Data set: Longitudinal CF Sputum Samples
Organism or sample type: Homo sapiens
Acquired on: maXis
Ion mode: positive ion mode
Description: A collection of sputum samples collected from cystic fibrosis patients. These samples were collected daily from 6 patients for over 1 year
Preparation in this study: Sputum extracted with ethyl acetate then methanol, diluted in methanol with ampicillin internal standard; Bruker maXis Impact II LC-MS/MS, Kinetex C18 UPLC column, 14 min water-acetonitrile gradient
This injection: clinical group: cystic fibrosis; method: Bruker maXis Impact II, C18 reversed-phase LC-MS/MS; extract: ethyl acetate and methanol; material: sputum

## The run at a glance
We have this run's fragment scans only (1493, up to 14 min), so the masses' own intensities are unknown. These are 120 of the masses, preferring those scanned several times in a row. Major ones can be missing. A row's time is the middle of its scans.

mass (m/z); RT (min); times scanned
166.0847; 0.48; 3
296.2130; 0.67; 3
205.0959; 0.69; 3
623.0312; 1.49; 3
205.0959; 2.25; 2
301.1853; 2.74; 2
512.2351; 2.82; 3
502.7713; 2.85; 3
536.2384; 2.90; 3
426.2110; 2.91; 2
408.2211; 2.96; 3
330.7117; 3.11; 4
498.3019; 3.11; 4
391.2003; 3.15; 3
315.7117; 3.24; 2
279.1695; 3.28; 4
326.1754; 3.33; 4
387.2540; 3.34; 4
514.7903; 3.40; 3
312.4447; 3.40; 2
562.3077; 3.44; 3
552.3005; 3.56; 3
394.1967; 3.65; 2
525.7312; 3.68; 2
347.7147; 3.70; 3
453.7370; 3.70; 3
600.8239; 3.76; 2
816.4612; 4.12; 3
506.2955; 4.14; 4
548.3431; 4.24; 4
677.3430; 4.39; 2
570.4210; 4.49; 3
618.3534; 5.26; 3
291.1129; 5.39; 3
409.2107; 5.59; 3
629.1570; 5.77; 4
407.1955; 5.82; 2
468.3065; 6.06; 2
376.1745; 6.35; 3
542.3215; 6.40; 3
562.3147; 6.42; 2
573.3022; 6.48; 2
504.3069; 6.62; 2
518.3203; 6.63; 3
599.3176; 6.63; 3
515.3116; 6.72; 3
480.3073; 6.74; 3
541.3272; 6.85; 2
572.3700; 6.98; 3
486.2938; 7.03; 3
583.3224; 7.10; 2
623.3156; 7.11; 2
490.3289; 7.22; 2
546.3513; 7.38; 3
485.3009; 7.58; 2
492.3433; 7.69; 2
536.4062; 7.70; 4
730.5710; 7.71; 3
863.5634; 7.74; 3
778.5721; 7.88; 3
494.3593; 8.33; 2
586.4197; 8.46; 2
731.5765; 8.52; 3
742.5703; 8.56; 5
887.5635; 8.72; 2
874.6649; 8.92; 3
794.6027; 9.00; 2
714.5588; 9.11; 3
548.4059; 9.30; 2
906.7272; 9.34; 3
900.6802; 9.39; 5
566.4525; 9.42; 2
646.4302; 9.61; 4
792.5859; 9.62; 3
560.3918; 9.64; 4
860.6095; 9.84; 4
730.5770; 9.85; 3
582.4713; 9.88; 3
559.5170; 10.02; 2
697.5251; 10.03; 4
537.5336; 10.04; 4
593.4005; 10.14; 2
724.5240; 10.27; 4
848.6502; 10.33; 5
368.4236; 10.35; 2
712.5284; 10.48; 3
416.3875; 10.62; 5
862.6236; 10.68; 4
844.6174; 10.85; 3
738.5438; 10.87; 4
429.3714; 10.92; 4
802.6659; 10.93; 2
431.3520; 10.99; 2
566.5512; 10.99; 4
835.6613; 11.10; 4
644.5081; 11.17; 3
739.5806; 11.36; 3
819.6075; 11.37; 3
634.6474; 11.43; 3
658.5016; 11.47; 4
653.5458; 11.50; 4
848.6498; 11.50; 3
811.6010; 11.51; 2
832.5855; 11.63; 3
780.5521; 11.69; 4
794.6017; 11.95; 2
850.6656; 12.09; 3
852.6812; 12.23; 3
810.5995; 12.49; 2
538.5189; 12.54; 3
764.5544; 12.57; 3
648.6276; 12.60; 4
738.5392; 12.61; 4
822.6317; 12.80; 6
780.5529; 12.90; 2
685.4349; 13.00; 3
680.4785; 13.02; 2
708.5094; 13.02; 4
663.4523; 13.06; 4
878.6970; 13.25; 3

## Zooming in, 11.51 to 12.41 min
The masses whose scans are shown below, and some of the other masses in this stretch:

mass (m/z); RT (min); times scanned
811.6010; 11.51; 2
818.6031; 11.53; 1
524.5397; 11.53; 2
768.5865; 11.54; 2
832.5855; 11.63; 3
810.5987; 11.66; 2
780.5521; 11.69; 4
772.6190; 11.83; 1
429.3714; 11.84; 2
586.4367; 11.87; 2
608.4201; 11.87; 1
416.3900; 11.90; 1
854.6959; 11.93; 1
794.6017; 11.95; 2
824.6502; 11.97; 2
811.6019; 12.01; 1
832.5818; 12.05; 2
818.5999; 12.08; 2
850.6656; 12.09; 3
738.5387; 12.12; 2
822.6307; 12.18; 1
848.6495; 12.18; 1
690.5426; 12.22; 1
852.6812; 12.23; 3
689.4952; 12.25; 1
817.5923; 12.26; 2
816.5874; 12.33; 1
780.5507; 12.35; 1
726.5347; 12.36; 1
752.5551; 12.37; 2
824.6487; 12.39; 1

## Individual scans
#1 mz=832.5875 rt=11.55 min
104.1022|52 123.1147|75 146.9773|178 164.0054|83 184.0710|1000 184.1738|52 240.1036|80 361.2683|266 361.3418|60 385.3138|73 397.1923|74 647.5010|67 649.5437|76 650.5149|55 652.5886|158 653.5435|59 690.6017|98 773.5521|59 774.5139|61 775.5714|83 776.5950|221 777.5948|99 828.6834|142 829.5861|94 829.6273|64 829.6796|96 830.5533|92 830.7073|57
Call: Likely the lipid PC 40:7 (C48H82NO8P, [M+H]+). A better scan would help confirm this. Estimated probability 0.80.
Peak formulas, by exact mass:
123.1147 = C9H15+
184.0710 = C5H15NO4P+
361.2683 = C23H37O3+
361.3418 = C25H45O+
397.1923 = C31H25+

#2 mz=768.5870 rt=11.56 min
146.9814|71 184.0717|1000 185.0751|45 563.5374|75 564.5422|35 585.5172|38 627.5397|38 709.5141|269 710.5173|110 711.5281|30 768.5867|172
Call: Tentative composition C44H83NO7P+. A better scan would help confirm this. Estimated probability 0.82.
Peak formulas, by exact mass:
184.0717 = C5H15NO4P+
563.5374 = C37H71O3+
709.5141 = C41H74O7P+ (C3H9N lost)

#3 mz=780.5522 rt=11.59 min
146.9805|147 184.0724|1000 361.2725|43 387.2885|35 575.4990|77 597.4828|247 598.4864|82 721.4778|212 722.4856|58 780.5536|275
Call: Tentative composition C42H80NNaO8P+. Estimated probability 0.62.
Peak formulas, by exact mass:
146.9805 = C2H5NaO4P+
361.2725 = C23H37O3+
780.5536 = C42H80NNaO8P+ precursor

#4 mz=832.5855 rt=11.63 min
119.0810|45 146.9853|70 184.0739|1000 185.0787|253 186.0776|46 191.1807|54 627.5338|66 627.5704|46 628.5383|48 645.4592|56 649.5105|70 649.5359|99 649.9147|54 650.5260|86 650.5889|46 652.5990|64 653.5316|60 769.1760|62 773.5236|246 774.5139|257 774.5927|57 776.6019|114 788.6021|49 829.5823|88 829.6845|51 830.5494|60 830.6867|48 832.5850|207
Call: Tentative composition C46H84NNaO8P+. Another ion of the same compound would help confirm this. Estimated probability 0.87.
Peak formulas, by exact mass:
773.5236 = C43H77NNaO7P+•
774.5139 = C43H76NaO8P+•
832.5850 = C46H84NNaO8P+ precursor

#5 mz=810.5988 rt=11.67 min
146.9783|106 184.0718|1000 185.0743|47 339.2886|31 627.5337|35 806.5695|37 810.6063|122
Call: Lipid PC 38:4 (C46H84NO8P, [M+H]+); chains and positions are not fixed. Estimated probability 0.94.
Peak formulas, by exact mass:
184.0718 = C5H15NO4P+

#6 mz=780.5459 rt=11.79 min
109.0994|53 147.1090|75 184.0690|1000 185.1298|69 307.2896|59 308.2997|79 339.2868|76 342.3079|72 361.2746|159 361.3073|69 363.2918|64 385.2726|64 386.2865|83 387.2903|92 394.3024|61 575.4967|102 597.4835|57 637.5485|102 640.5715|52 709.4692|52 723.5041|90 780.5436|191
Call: Tentative composition C44H79NO8P+. A better scan would help confirm this.

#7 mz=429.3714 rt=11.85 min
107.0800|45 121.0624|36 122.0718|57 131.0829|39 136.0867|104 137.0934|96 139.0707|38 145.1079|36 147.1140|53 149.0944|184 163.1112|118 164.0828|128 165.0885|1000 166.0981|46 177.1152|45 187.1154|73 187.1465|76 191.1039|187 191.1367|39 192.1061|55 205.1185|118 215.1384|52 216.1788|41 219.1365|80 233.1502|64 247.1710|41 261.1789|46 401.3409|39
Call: Tentatively CC(C)=CCCC(C)CCCC(C)CCCC1(C)CCc2c(C)c(O)c(C)c(C)c2O1 or a related isomer (C29H48O2, [M+H]+). Estimated probability 0.51.
Possible structures for C29H48O2 [M+H]+ (probability):
CC(C)=CCCC(C)CCCC(C)CCCC1(C)CCc2c(C)c(O)c(C)c(C)c2O1: 0.42
CCCCCCCCCCCCCC=CCC1(C)CCc2c(C)c(O)c(C)c(C)c2O1: 0.04
something else: 0.54
Peak formulas, by exact mass:
136.0867 = C9H12O+•
149.0944 = C10H13O+
163.1112 = C11H15O+
164.0828 = C10H12O2+•
165.0885 = C10H13O2+
187.1465 = C14H19+
191.1039 = C12H15O2+
219.1365 = C14H19O2+
233.1502 = C15H21O2+

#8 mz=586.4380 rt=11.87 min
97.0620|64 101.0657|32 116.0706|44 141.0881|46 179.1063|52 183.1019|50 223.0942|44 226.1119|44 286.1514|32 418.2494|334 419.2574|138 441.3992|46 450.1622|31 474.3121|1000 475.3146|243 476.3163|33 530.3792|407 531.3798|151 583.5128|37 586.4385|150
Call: C36H61NO3P+; most likely C36H60NO3P as [M+H]+. No structure assigned. Estimated probability 0.78.
Possible structures for C36H60NO3P [M+H]+ (probability):
CCCCN(CCCC)P(=O)(Oc1ccc(C(C)(C)C)cc1C(C)(C)C)Oc1ccc(C(C)(C)C)cc1C(C)(C)C (in silico): 0.11
CC(C)(C)c1cc(C(C)(C)C)c(OP(N)(=O)Oc2c(C(C)(C)C)cc(C(C)(C)C)cc2C(C)(C)C)c(C(C)(C)C)c1 (in silico): 0.03
something else: 0.86
Peak formulas, by exact mass:
418.2494 = C24H37NO3P+
419.2574 = C24H38NO3P+•
474.3121 = C28H45NO3P+
586.4385 = C36H61NO3P+ precursor

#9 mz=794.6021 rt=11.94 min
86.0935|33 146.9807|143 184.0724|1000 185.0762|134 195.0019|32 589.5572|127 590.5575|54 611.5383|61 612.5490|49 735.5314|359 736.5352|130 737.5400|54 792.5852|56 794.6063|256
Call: C46H85NO7P+; most likely C46H84NO7P as [M+H]+. No structure assigned. A better scan would help confirm this. Estimated probability 0.84.
Peak formulas, by exact mass:
184.0724 = C5H15NO4P+
589.5572 = C42H71N+•
735.5314 = C43H76O7P+ (C3H9N lost)
794.6063 = C46H85NO7P+ precursor

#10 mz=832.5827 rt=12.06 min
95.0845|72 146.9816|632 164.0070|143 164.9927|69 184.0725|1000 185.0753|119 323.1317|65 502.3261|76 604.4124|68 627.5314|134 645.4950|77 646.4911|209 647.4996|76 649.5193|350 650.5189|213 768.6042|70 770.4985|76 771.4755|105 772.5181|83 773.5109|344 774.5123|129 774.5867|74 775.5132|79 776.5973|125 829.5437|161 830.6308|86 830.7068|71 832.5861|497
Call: Likely the lipid PC 40:7 (C48H82NO8P, [M+H]+).

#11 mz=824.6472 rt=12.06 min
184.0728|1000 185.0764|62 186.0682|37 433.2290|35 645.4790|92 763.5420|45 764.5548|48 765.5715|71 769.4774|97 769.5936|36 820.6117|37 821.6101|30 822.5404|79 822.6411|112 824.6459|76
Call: A weak lead: PC O-40:4, C48H90NO7P, [M+H]+. Estimated probability 0.58.
Peak formulas, by exact mass:
184.0728 = C5H15NO4P+
645.4790 = C36H70O7P+
765.5715 = C45H82O7P+ (C3H9N lost)
824.6459 = C48H91NO7P+ precursor

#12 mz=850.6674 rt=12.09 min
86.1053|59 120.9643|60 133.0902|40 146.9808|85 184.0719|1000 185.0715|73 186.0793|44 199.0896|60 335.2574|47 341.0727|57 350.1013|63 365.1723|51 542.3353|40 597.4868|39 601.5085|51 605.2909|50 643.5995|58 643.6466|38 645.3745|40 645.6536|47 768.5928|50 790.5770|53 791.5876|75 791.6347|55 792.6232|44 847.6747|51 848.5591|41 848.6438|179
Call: Likely the lipid PC O-42:5 (C50H92NO7P, [M+H]+). Estimated probability 0.75.
Peak formulas, by exact mass:
184.0719 = C5H15NO4P+
365.1723 = C23H25O4+
643.5995 = C43H79O3+
645.6536 = C44H85O2+
791.5876 = C47H84O7P+ (C3H9N lost)
792.6232 = C47H87NO6P+ (C3H6O lost)

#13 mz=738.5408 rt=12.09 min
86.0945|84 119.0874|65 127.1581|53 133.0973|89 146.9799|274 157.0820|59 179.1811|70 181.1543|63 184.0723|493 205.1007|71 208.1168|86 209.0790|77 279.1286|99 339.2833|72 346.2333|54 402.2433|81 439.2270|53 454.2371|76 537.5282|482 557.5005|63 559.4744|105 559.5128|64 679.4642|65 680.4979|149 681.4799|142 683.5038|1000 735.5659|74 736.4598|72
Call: Tentative composition C42H77NO7P+.

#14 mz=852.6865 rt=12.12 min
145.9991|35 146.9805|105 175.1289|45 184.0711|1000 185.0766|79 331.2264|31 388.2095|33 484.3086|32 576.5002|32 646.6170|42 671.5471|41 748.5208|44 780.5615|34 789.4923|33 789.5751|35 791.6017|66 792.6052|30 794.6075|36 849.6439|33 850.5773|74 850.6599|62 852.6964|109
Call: Likely the lipid PC O-42:4 (C50H94NO7P, [M+H]+). A better scan would help confirm this. Estimated probability 0.89.
Peak formulas, by exact mass:
184.0711 = C5H15NO4P+
646.6170 = C39H85NO3P+

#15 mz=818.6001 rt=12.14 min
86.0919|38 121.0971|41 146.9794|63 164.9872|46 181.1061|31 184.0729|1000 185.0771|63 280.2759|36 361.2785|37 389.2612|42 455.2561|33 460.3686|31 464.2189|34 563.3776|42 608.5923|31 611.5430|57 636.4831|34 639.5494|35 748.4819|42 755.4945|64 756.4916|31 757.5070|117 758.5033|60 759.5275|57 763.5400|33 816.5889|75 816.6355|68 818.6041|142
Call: Likely the lipid PC O-40:7 (C48H84NO7P, [M+H]+). Estimated probability 0.82.
Peak formulas, by exact mass:
759.5275 = C45H76O7P+ (C3H9N lost)
818.6041 = C48H85NO7P+ precursor

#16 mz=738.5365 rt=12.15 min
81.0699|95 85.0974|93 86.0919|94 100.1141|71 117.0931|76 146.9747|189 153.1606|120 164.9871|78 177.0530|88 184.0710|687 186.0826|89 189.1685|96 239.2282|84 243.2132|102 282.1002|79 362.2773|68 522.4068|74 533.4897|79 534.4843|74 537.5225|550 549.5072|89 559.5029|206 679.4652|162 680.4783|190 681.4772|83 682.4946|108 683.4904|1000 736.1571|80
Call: Tentative composition C42H77NO7P+. A better scan would help confirm this. Estimated probability 0.61.
Peak formulas, by exact mass:
81.0699 = C6H9+
177.0530 = C10H9O3+
184.0710 = C5H15NO4P+
362.2773 = C19H41NO3P+
533.4897 = C35H65O3+
534.4843 = C34H64NO3+
559.5029 = C37H67O3+
679.4652 = C39H68O7P+ (C3H9N lost)
681.4772 = C39H70O7P+ (C3H7N lost)
683.4904 = C39H72O7P+ (C3H5N lost)

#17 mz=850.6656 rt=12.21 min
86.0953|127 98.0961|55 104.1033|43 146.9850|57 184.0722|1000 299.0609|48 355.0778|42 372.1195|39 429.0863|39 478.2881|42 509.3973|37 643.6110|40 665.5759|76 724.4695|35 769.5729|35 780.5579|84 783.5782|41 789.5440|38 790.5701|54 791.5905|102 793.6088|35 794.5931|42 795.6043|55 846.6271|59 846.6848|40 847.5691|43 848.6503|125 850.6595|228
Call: Likely the lipid PC O-42:5 (C50H92NO7P, [M+H]+). Estimated probability 0.75.
Peak formulas, by exact mass:
86.0953 = C5H12N+
98.0961 = C6H12N+
184.0722 = C5H15NO4P+
478.2881 = C23H45NO7P+
665.5759 = C38H82O6P+
791.5905 = C47H84O7P+ (C3H9N lost)
850.6595 = C50H93NO7P+ precursor

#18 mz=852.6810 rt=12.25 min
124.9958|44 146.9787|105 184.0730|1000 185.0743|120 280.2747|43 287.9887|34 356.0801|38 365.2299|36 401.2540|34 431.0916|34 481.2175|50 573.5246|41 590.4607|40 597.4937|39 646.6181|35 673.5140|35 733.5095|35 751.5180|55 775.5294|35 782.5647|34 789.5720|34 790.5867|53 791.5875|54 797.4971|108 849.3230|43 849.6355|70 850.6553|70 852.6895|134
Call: Likely the lipid PC O-42:4 (C50H94NO7P, [M+H]+). Estimated probability 0.75.

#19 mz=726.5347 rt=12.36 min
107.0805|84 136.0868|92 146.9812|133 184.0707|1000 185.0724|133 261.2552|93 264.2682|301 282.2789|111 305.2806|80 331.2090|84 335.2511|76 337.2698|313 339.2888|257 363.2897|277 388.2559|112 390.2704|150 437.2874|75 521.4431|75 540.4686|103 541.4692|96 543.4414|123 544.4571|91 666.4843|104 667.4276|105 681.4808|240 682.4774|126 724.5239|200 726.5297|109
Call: C41H77NO7P+; most likely C41H76NO7P as [M+H]+. No structure assigned. A better scan would help confirm this. Estimated probability 0.86.
Peak formulas, by exact mass:
184.0707 = C5H15NO4P+
261.2552 = C19H33+
264.2682 = C18H34N+
305.2806 = C21H37O+
337.2698 = C21H37O3+
363.2897 = C26H37N+•
388.2559 = C20H39NO4P+
390.2704 = C24H38O4+•
666.4843 = C38H69NO6P+ (C3H8O lost)
681.4808 = C39H70O7P+ (C2H7N lost)
682.4774 = C38H69NO7P+ (C3H8 lost)

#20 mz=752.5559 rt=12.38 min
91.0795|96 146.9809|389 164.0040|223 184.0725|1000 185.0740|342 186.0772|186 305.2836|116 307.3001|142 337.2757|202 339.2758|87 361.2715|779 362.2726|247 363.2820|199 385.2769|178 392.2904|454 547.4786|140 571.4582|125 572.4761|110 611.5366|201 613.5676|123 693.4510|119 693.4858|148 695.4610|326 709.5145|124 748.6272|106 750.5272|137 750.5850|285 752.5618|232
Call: Tentative composition C43H79NO7P+. Estimated probability 0.75. Likely class: Glycerophospholipids.
Peak formulas, by exact mass:
184.0725 = C5H15NO4P+
337.2757 = C24H35N+•
361.2715 = C23H37O3+
547.4786 = C32H68O4P+
611.5366 = C41H71O3+
709.5145 = C41H74O7P+ (C2H5N lost)

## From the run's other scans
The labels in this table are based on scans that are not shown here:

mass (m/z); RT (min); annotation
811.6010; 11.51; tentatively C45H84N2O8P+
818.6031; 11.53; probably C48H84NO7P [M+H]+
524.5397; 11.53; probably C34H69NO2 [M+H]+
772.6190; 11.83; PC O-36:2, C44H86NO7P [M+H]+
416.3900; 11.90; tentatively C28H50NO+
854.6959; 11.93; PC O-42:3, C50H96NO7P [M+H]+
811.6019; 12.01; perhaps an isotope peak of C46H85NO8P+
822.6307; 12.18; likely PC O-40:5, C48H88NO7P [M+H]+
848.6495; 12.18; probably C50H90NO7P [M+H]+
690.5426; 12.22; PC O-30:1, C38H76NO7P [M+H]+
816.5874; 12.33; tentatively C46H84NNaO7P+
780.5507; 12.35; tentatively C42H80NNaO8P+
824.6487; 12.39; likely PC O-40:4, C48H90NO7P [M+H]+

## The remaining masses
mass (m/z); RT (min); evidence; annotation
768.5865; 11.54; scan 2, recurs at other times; tentatively C44H83NO7P+ (perhaps background, or a peak's tail)
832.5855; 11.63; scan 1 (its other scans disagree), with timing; likely PC 40:7, C48H82NO8P [M+H]+, though it may just be [M+Na]+ of the molecule that gives 810.5987 (PC 38:4)
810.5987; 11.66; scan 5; PC 38:4, C46H84NO8P [M+H]+
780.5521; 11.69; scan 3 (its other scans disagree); tentatively C42H80NNaO8P+
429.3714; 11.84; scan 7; tentatively CC(C)=CCCC(C)CCCC(C)CCCC1(C)CCc2c(C)c(O)c(C)c(C)c2O1 or an isomer, C29H48O2 [M+H]+
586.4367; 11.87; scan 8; probably C36H60NO3P [M+H]+
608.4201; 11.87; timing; probably [M+Na]+ of the molecule that gives 586.4367 (C36H60NO3P)
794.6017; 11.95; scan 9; probably C46H84NO7P [M+H]+
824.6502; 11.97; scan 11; tentatively PC O-40:4, C48H90NO7P [M+H]+
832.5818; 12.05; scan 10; likely PC 40:7, C48H82NO8P [M+H]+
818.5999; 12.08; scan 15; likely PC O-40:7, C48H84NO7P [M+H]+
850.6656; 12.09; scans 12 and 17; likely PC O-42:5, C50H92NO7P [M+H]+
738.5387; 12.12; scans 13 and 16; tentatively C42H77NO7P+
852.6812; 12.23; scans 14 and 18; likely PC O-42:4, C50H94NO7P [M+H]+
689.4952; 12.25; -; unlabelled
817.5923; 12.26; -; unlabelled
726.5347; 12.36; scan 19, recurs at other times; probably C41H76NO7P [M+H]+ (perhaps background, or a peak's tail)
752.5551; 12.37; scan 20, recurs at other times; tentatively C43H79NO7P+ (perhaps background, or a peak's tail)

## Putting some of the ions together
- At 11.87 min, 2 masses probably come from one molecule, C36H60NO3P: 586.4367 [M+H]+ and 608.4201 [M+Na]+.